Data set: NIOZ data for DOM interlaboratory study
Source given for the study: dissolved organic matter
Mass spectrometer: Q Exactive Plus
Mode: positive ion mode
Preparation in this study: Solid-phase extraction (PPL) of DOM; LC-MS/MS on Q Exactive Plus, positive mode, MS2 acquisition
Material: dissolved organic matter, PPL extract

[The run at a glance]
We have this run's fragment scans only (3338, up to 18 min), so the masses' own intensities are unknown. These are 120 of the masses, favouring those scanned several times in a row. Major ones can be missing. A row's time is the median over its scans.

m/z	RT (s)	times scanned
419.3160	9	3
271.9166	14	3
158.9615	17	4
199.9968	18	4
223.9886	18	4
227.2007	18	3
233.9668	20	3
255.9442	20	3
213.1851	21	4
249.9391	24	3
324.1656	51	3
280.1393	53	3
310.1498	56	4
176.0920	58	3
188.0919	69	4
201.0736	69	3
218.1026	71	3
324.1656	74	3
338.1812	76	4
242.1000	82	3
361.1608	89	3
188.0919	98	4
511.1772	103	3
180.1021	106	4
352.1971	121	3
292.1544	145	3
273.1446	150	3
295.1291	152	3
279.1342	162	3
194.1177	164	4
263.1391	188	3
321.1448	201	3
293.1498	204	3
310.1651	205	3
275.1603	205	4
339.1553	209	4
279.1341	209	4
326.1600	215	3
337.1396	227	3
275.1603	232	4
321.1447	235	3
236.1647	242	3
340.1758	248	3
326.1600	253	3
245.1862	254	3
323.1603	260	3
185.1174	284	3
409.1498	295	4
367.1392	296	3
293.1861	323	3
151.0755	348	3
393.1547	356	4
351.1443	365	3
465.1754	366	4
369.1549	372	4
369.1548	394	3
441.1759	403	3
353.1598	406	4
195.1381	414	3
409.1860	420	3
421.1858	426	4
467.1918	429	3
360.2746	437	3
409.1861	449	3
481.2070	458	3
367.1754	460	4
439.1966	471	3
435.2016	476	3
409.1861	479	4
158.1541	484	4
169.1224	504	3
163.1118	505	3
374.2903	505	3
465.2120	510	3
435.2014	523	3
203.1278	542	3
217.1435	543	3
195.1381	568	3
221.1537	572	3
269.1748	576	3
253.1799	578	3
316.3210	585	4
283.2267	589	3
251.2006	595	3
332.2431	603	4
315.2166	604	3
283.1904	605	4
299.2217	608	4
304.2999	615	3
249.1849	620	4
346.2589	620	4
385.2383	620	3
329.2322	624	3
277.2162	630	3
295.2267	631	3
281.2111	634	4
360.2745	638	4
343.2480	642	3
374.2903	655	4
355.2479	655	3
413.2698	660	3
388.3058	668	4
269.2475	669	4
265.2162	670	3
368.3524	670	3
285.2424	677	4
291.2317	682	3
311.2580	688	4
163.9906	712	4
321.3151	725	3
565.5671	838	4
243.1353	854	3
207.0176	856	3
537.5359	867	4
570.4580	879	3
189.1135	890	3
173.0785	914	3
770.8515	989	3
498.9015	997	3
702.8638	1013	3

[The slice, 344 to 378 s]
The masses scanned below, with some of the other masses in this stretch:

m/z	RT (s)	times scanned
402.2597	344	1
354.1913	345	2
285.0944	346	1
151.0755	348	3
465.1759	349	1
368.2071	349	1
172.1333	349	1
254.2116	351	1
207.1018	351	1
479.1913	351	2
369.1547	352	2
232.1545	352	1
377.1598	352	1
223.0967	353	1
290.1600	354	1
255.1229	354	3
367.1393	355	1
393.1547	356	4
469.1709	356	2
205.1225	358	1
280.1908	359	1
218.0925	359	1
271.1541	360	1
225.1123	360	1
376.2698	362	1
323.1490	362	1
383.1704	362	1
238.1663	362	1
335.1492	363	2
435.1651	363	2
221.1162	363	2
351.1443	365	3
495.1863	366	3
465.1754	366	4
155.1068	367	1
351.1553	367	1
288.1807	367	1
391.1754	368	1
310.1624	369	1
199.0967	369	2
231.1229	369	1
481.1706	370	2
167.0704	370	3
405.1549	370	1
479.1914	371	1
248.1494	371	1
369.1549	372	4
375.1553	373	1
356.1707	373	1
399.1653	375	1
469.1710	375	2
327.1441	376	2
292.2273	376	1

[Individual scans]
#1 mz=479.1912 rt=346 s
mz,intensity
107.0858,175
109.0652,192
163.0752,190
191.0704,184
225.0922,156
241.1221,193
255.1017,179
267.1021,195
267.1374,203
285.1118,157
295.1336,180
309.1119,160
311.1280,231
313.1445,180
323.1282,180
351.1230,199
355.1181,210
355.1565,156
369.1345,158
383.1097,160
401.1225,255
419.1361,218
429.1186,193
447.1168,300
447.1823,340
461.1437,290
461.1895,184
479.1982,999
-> Best ion formula, uncertain: C24H31O10+.
Assigned peaks:
107.0858 C8H11+
109.0652 C7H9O+
163.0752 C10H11O2+
191.0704 C11H11O3+
225.0922 C15H13O2+
241.1221 C16H17O2+
255.1017 C16H15O3+
267.1021 C17H15O3+
295.1336 C19H19O3+
311.1280 C19H19O4+
313.1445 C19H21O4+
351.1230 C21H19O5+
369.1345 C21H21O6+
419.1361 C21H23O9+
479.1982 precursor

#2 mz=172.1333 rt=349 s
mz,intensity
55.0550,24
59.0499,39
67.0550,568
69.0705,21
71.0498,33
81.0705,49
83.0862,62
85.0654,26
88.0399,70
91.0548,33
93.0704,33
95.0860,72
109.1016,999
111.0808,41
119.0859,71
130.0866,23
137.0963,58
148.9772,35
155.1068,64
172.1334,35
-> The ion is C9H18NO2+.
Assigned peaks:
67.0550 C5H7+
81.0705 C6H9+
83.0862 C6H11+
95.0860 C7H11+
109.1016 C8H13+
111.0808 C7H11O+
119.0859 C9H11+
137.0963 C9H13O+
155.1068 C9H15O2+
172.1334 precursor

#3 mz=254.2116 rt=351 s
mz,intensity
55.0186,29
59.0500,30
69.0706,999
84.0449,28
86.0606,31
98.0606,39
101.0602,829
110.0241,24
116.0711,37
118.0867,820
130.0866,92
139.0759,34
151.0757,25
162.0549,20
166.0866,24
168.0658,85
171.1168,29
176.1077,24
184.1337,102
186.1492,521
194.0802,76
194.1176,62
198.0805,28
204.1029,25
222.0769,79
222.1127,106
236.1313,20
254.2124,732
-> The ion is C15H28NO2+.
Assigned peaks:
69.0706 C5H9+
101.0602 C5H9O2+
118.0867 C5H12NO2+
130.0866 C6H12NO2+
184.1337 C10H18NO2+
186.1492 C10H20NO2+
254.2124 precursor

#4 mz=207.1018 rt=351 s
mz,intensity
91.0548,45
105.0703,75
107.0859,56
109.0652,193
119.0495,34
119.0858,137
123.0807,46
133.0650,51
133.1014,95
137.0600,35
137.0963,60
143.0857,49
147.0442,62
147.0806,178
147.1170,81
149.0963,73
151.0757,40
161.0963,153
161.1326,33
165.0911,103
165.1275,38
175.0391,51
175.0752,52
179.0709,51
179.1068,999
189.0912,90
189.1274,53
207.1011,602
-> The ion is C12H15O3+.
Assigned peaks:
91.0548 C7H7+
105.0703 C8H9+
107.0859 C8H11+
109.0652 C7H9O+
119.0858 C9H11+
123.0807 C8H11O+
133.0650 C9H9O+
133.1014 C10H13+
137.0963 C9H13O+
143.0857 C11H11+
147.0442 C9H7O2+
147.0806 C10H11O+
149.0963 C10H13O+
151.0757 C9H11O2+
161.0963 C11H13O+
165.0911 C10H13O2+
175.0752 C11H11O2+
179.0709 C10H11O3+
179.1068 C11H15O2+
189.0912 C12H13O2+
207.1011 precursor

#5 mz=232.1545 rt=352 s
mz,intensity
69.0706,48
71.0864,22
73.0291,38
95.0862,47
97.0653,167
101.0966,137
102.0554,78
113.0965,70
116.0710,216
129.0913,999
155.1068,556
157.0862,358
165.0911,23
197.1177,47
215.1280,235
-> The ion is C11H22NO4+.
Assigned peaks:
69.0706 C5H9+
95.0862 C7H11+
97.0653 C6H9O+
101.0966 C6H13O+
113.0965 C7H13O+
129.0913 C7H13O2+
155.1068 C9H15O2+
157.0862 C8H13O3+
197.1177 C11H17O3+
215.1280 C11H19O4+

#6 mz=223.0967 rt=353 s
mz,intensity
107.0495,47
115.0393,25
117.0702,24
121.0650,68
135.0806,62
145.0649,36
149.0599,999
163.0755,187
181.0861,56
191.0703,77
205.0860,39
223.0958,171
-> The ion is C12H15O4+.
Assigned peaks:
107.0495 C7H7O+
121.0650 C8H9O+
135.0806 C9H11O+
149.0599 C9H9O2+
163.0755 C10H11O2+
181.0861 C10H13O3+
191.0703 C11H11O3+
223.0958 precursor

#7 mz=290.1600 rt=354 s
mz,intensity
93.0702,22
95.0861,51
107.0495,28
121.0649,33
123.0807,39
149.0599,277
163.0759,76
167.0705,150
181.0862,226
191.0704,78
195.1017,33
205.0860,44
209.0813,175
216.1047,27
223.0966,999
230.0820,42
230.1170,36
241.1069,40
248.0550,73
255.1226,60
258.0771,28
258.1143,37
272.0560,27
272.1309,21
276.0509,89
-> C13H24NO6+; most likely C13H20O6 as [M+NH4]+. No structure assigned.
Assigned peaks:
95.0861 C7H11+
149.0599 C9H9O2+
163.0759 C10H11O2+
181.0862 C10H13O3+
191.0704 C11H11O3+
205.0860 C12H13O3+
209.0813 C11H13O4+
223.0966 C12H15O4+
241.1069 C12H17O5+
255.1226 C13H19O5+

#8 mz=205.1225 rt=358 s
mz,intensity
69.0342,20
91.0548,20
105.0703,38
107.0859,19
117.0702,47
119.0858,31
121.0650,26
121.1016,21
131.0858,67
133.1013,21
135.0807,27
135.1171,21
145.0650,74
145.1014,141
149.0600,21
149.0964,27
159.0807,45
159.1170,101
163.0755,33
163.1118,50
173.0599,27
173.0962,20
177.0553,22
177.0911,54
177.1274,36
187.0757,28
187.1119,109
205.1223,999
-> The ion is C13H17O2+.
Assigned peaks:
69.0342 C4H5O+
91.0548 C7H7+
105.0703 C8H9+
107.0859 C8H11+
117.0702 C9H9+
119.0858 C9H11+
121.0650 C8H9O+
121.1016 C9H13+
131.0858 C10H11+
133.1013 C10H13+
135.0807 C9H11O+
135.1171 C10H15+
145.0650 C10H9O+
145.1014 C11H13+
149.0600 C9H9O2+
149.0964 C10H13O+
159.0807 C11H11O+
159.1170 C12H15+
163.0755 C10H11O2+
163.1118 C11H15O+
173.0962 C12H13O+
177.0911 C11H13O2+
177.1274 C12H17O+
187.1119 C13H15O+
205.1223 precursor

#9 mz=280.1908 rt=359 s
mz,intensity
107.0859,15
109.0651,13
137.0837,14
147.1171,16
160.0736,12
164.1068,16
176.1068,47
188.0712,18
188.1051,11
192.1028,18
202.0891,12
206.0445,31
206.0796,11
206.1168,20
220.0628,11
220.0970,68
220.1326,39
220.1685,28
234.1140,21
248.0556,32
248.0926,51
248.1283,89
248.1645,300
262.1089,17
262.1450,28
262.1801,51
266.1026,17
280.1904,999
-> Best ion formula, uncertain: C16H26NO3+.
Assigned peaks:
107.0859 C8H11+
109.0651 C7H9O+
147.1171 C11H15+
164.1068 C10H14NO+
176.1068 C11H14NO+
192.1028 C11H14NO2+
248.1645 C15H22NO2+
262.1801 C16H24NO2+
280.1904 precursor

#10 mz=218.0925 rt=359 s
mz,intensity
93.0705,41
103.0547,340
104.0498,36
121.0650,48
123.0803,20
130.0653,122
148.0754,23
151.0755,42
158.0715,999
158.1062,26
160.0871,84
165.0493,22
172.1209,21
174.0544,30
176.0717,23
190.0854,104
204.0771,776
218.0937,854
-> C11H12N3O2+; most likely C11H11N3O2 as [M+H]+. No structure assigned. Class: Diazanaphthalenes.
Assigned peaks:
93.0705 C7H9+
103.0547 C8H7+
121.0650 C8H9O+
130.0653 C9H8N+
151.0755 C9H11O2+
158.0715 C9H8N3+
160.0871 C9H10N3+
204.0771 C10H10N3O2+
218.0937 precursor
Chance of each structure for C11H11N3O2 [M+H]+:
COC(=O)c1nnc2cc(C)c(C)cc2n1 (in silico) 14%
something else 86%

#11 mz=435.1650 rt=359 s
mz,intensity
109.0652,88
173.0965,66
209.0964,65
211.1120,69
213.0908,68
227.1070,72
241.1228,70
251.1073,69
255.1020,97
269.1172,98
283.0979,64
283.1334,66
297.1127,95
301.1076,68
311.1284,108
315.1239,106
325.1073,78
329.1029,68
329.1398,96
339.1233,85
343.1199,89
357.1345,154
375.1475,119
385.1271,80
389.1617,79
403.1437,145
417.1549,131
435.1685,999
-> The ion is C22H27O9+.
Assigned peaks:
109.0652 C7H9O+
173.0965 C12H13O+
209.0964 C15H13O+
211.1120 C15H15O+
213.0908 C14H13O2+
227.1070 C15H15O2+
241.1228 C16H17O2+
251.1073 C17H15O2+
255.1020 C16H15O3+
269.1172 C17H17O3+
283.0979 C17H15O4+
283.1334 C18H19O3+
297.1127 C18H17O4+
301.1076 C17H17O5+
311.1284 C19H19O4+
315.1239 C18H19O5+
325.1073 C19H17O5+
329.1029 C18H17O6+
329.1398 C19H21O5+
339.1233 C20H19O5+
357.1345 C20H21O6+
389.1617 C21H25O7+
417.1549 C22H25O8+
435.1685 precursor

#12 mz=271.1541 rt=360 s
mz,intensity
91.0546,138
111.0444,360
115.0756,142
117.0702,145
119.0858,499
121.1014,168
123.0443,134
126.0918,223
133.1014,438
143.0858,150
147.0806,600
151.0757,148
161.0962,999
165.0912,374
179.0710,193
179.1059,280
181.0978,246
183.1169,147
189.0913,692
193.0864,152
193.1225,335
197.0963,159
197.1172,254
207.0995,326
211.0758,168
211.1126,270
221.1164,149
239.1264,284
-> C14H23O5+; most likely C14H22O5 as [M+H]+. No structure assigned.
Assigned peaks:
91.0546 C7H7+
111.0444 C6H7O2+
115.0756 C6H11O2+
117.0702 C9H9+
119.0858 C9H11+
121.1014 C9H13+
123.0443 C7H7O2+
133.1014 C10H13+
143.0858 C11H11+
147.0806 C10H11O+
151.0757 C9H11O2+
161.0962 C11H13O+
165.0912 C10H13O2+
189.0913 C12H13O2+
193.0864 C11H13O3+
193.1225 C12H17O2+
197.1172 C11H17O3+

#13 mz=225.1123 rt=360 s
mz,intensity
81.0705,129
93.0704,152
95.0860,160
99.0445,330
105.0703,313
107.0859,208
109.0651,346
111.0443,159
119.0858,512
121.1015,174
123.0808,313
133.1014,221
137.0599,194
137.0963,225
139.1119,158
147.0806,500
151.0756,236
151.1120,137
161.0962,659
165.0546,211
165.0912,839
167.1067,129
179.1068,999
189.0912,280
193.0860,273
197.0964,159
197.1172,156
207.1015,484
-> C12H17O4+; most likely C12H16O4 as [M+H]+. No structure assigned.
Assigned peaks:
81.0705 C6H9+
93.0704 C7H9+
95.0860 C7H11+
99.0445 C5H7O2+
105.0703 C8H9+
107.0859 C8H11+
109.0651 C7H9O+
111.0443 C6H7O2+
119.0858 C9H11+
121.1015 C9H13+
123.0808 C8H11O+
133.1014 C10H13+
137.0599 C8H9O2+
137.0963 C9H13O+
139.1119 C9H15O+
147.0806 C10H11O+
151.0756 C9H11O2+
151.1120 C10H15O+
161.0962 C11H13O+
165.0546 C9H9O3+
165.0912 C10H13O2+
167.1067 C10H15O2+
179.1068 C11H15O2+
189.0912 C12H13O2+
193.0860 C11H13O3+
197.1172 C11H17O3+
207.1015 C12H15O3+

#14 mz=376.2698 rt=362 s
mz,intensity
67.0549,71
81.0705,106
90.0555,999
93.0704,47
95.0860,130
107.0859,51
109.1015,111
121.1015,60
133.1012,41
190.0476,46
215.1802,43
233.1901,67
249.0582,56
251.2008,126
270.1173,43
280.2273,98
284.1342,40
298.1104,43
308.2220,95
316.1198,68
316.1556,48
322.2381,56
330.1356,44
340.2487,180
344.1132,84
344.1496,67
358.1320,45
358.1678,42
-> C19H38NO6+; most likely C19H37NO6 as [M+H]+. No structure assigned.
Assigned peaks:
67.0549 C5H7+
81.0705 C6H9+
90.0555 C3H8NO2+
93.0704 C7H9+
95.0860 C7H11+
107.0859 C8H11+
109.1015 C8H13+
121.1015 C9H13+
133.1012 C10H13+
215.1802 C16H23+
233.1901 C16H25O+
251.2008 C16H27O2+
280.2273 C17H30NO2+
308.2220 C18H30NO3+
322.2381 C19H32NO3+
340.2487 C19H34NO4+

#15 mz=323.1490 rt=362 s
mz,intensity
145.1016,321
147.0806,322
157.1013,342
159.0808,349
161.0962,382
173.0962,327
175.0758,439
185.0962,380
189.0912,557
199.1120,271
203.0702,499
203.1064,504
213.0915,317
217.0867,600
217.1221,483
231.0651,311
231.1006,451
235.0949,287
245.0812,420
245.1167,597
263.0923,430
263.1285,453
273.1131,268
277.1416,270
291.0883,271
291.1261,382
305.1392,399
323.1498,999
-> C17H23O6+; most likely C17H22O6 as [M+H]+. No structure assigned.
Assigned peaks:
145.1016 C11H13+
147.0806 C10H11O+
157.1013 C12H13+
159.0808 C11H11O+
161.0962 C11H13O+
173.0962 C12H13O+
175.0758 C11H11O2+
185.0962 C13H13O+
189.0912 C12H13O2+
199.1120 C14H15O+
203.0702 C12H11O3+
203.1064 C13H15O2+
213.0915 C14H13O2+
217.0867 C13H13O3+
217.1221 C14H17O2+
245.0812 C14H13O4+
263.0923 C14H15O5+
263.1285 C15H19O4+
273.1131 C16H17O4+
305.1392 C17H21O5+
323.1498 precursor

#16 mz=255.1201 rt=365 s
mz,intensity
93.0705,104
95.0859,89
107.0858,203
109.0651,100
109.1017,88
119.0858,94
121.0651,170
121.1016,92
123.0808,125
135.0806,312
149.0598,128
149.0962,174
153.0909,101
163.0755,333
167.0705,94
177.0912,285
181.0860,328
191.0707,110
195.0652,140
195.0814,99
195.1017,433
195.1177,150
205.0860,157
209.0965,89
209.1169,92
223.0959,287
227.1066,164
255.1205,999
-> Appears at about the same time as scan 7, and together they fit one molecule, C13H20O6, as [M+NH4]+ there and [M+H-H2O]+ here. Going by this scan only: C11H20NaO5+; most likely C11H20O5 as [M+Na]+. No structure assigned. Another ion of the same compound would help confirm this.
Assigned peaks:
93.0705 C7H9+
95.0859 C7H11+
107.0858 C8H11+
109.0651 C7H9O+
109.1017 C8H13+
119.0858 C9H11+
121.0651 C8H9O+
121.1016 C9H13+
123.0808 C8H11O+
135.0806 C9H11O+
149.0598 C9H9O2+
149.0962 C10H13O+
153.0909 C9H13O2+
163.0755 C10H11O2+
167.0705 C9H11O3+
177.0912 C11H13O2+
181.0860 C10H13O3+
195.1017 C11H15O3+
255.1205 precursor

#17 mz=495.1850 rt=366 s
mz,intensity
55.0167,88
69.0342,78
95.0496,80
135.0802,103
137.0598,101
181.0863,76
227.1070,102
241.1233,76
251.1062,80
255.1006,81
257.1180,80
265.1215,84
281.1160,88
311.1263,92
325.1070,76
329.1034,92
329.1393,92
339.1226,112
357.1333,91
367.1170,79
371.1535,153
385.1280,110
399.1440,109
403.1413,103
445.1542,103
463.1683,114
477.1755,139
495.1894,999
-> Best ion formula, uncertain: C24H31O11+. A better scan would help confirm this.
Assigned peaks:
69.0342 C4H5O+
95.0496 C6H7O+
135.0802 C9H11O+
137.0598 C8H9O2+
181.0863 C10H13O3+
227.1070 C15H15O2+
241.1233 C16H17O2+
257.1180 C16H17O3+
329.1034 C18H17O6+
329.1393 C19H21O5+
357.1333 C20H21O6+
399.1440 C22H23O7+
403.1413 C21H23O8+
477.1755 C24H29O10+
495.1894 precursor

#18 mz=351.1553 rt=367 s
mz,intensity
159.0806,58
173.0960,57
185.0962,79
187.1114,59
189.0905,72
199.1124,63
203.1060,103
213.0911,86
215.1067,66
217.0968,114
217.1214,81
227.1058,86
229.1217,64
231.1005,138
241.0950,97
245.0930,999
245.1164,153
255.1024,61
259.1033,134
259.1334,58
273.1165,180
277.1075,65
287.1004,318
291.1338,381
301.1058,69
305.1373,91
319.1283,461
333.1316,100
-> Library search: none. No confident formula. Neutral losses: C2H4O2 to 291.1338. Small ions: 159.0806 C11H11O+.

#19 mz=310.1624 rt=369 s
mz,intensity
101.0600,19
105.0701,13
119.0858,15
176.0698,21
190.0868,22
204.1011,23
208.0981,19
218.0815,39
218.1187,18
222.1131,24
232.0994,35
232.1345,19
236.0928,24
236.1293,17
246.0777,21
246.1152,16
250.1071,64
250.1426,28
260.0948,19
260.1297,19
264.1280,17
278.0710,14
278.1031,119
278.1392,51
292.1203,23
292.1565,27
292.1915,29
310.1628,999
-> The ion is C14H25NNaO5+. Another ion of the same compound would help confirm this.

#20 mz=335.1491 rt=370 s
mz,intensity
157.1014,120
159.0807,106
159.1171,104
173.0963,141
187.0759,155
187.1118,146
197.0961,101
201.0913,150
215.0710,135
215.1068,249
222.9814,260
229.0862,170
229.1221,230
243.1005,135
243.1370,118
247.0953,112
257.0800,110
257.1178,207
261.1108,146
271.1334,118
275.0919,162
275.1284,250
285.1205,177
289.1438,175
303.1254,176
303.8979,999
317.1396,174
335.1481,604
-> Best ion formula, uncertain: C18H23O6+.
Assigned peaks:
157.1014 C12H13+
159.0807 C11H11O+
159.1171 C12H15+
173.0963 C12H13O+
187.0759 C12H11O2+
187.1118 C13H15O+
197.0961 C14H13O+
201.0913 C13H13O2+
215.0710 C13H11O3+
215.1068 C14H15O2+
229.0862 C14H13O3+
229.1221 C15H17O2+
257.1178 C16H17O3+
271.1334 C17H19O3+
275.0919 C15H15O5+
275.1284 C16H19O4+
289.1438 C17H21O4+
317.1396 C18H21O5+
335.1481 precursor

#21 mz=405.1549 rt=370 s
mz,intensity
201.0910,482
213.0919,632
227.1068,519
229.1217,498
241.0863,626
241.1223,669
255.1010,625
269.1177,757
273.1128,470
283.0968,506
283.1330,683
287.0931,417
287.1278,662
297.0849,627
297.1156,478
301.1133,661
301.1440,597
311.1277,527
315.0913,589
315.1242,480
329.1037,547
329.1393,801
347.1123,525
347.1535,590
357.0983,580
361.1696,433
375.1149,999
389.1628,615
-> Best ion formula, uncertain: C21H25O8+. Another ion of the same compound would help confirm this.
Assigned peaks:
201.0910 C13H13O2+
213.0919 C14H13O2+
227.1068 C15H15O2+
241.0863 C15H13O3+
241.1223 C16H17O2+
269.1177 C17H17O3+
273.1128 C16H17O4+
283.0968 C17H15O4+
283.1330 C18H19O3+
287.0931 C16H15O5+
287.1278 C17H19O4+
301.1440 C18H21O4+
315.1242 C18H19O5+
329.1037 C18H17O6+
329.1393 C19H21O5+
357.0983 C19H17O7+

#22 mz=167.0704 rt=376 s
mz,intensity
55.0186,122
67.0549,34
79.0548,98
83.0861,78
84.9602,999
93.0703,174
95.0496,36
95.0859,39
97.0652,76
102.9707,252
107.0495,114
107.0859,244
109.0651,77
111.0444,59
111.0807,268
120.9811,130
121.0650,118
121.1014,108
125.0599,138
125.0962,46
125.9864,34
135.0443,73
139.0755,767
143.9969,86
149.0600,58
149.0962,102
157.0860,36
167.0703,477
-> The ion is C9H11O3+.
Assigned peaks:
55.0186 C3H3O+
79.0548 C6H7+
83.0861 C6H11+
93.0703 C7H9+
97.0652 C6H9O+
107.0495 C7H7O+
109.0651 C7H9O+
111.0444 C6H7O2+
111.0807 C7H11O+
121.0650 C8H9O+
125.0599 C7H9O2+
135.0443 C8H7O2+
139.0755 C8H11O2+
149.0600 C9H9O2+
167.0703 precursor

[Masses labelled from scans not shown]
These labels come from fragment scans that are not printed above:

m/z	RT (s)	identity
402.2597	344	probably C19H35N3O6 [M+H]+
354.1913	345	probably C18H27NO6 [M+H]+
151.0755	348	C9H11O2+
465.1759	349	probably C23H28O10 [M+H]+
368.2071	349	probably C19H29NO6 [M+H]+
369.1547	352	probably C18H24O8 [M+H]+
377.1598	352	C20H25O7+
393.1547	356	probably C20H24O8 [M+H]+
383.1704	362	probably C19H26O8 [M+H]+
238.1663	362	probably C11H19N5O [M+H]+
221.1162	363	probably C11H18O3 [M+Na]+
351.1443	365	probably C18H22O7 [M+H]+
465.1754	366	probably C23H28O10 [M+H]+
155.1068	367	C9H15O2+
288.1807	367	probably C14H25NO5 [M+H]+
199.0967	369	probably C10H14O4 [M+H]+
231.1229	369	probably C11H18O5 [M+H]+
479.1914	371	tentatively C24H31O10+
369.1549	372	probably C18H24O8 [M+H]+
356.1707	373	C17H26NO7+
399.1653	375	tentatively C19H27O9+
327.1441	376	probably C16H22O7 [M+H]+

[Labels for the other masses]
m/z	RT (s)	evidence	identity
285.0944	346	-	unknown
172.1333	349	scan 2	C9H18NO2+
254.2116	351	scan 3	C15H28NO2+
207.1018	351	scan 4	C12H15O3+
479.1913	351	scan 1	tentatively C24H31O10+
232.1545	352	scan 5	C11H22NO4+
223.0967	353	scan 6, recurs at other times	C12H15O4+ (perhaps background, or a peak's tail)
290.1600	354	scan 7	probably C13H20O6 [M+NH4]+
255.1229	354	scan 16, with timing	probably C11H20O5 [M+Na]+, though it may just be [M+H-H2O]+ of the molecule that gives 290.1600 (C13H20O6)
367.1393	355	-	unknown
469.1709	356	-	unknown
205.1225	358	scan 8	C13H17O2+
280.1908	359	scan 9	tentatively C16H26NO3+
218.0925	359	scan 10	probably C11H11N3O2 [M+H]+
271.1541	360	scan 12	probably C14H22O5 [M+H]+
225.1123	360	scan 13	probably C12H16O4 [M+H]+
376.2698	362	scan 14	probably C19H37NO6 [M+H]+
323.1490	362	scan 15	probably C17H22O6 [M+H]+
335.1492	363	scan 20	tentatively C18H23O6+
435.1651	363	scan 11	C22H27O9+
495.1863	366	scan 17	tentatively C24H31O11+
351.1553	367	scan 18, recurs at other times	unknown (perhaps background, or a peak's tail)
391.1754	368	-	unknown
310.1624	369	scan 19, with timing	probably [M+Na]+ of the molecule that gives 288.1807 (C14H25NO5)
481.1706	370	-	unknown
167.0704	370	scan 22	C9H11O3+
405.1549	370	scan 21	tentatively C21H25O8+
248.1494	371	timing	probably [M+NH4]+ of the molecule that gives 231.1229 (C11H18O5)
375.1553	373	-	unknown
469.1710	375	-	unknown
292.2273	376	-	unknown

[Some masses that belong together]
- At 367 s, 2 masses probably come from one molecule, C14H25NO5: 288.1807 [M+H]+ and 310.1624 [M+Na]+.
- At 369 s, 2 masses probably come from one molecule, C11H18O5: 231.1229 [M+H]+ and 248.1494 [M+NH4]+.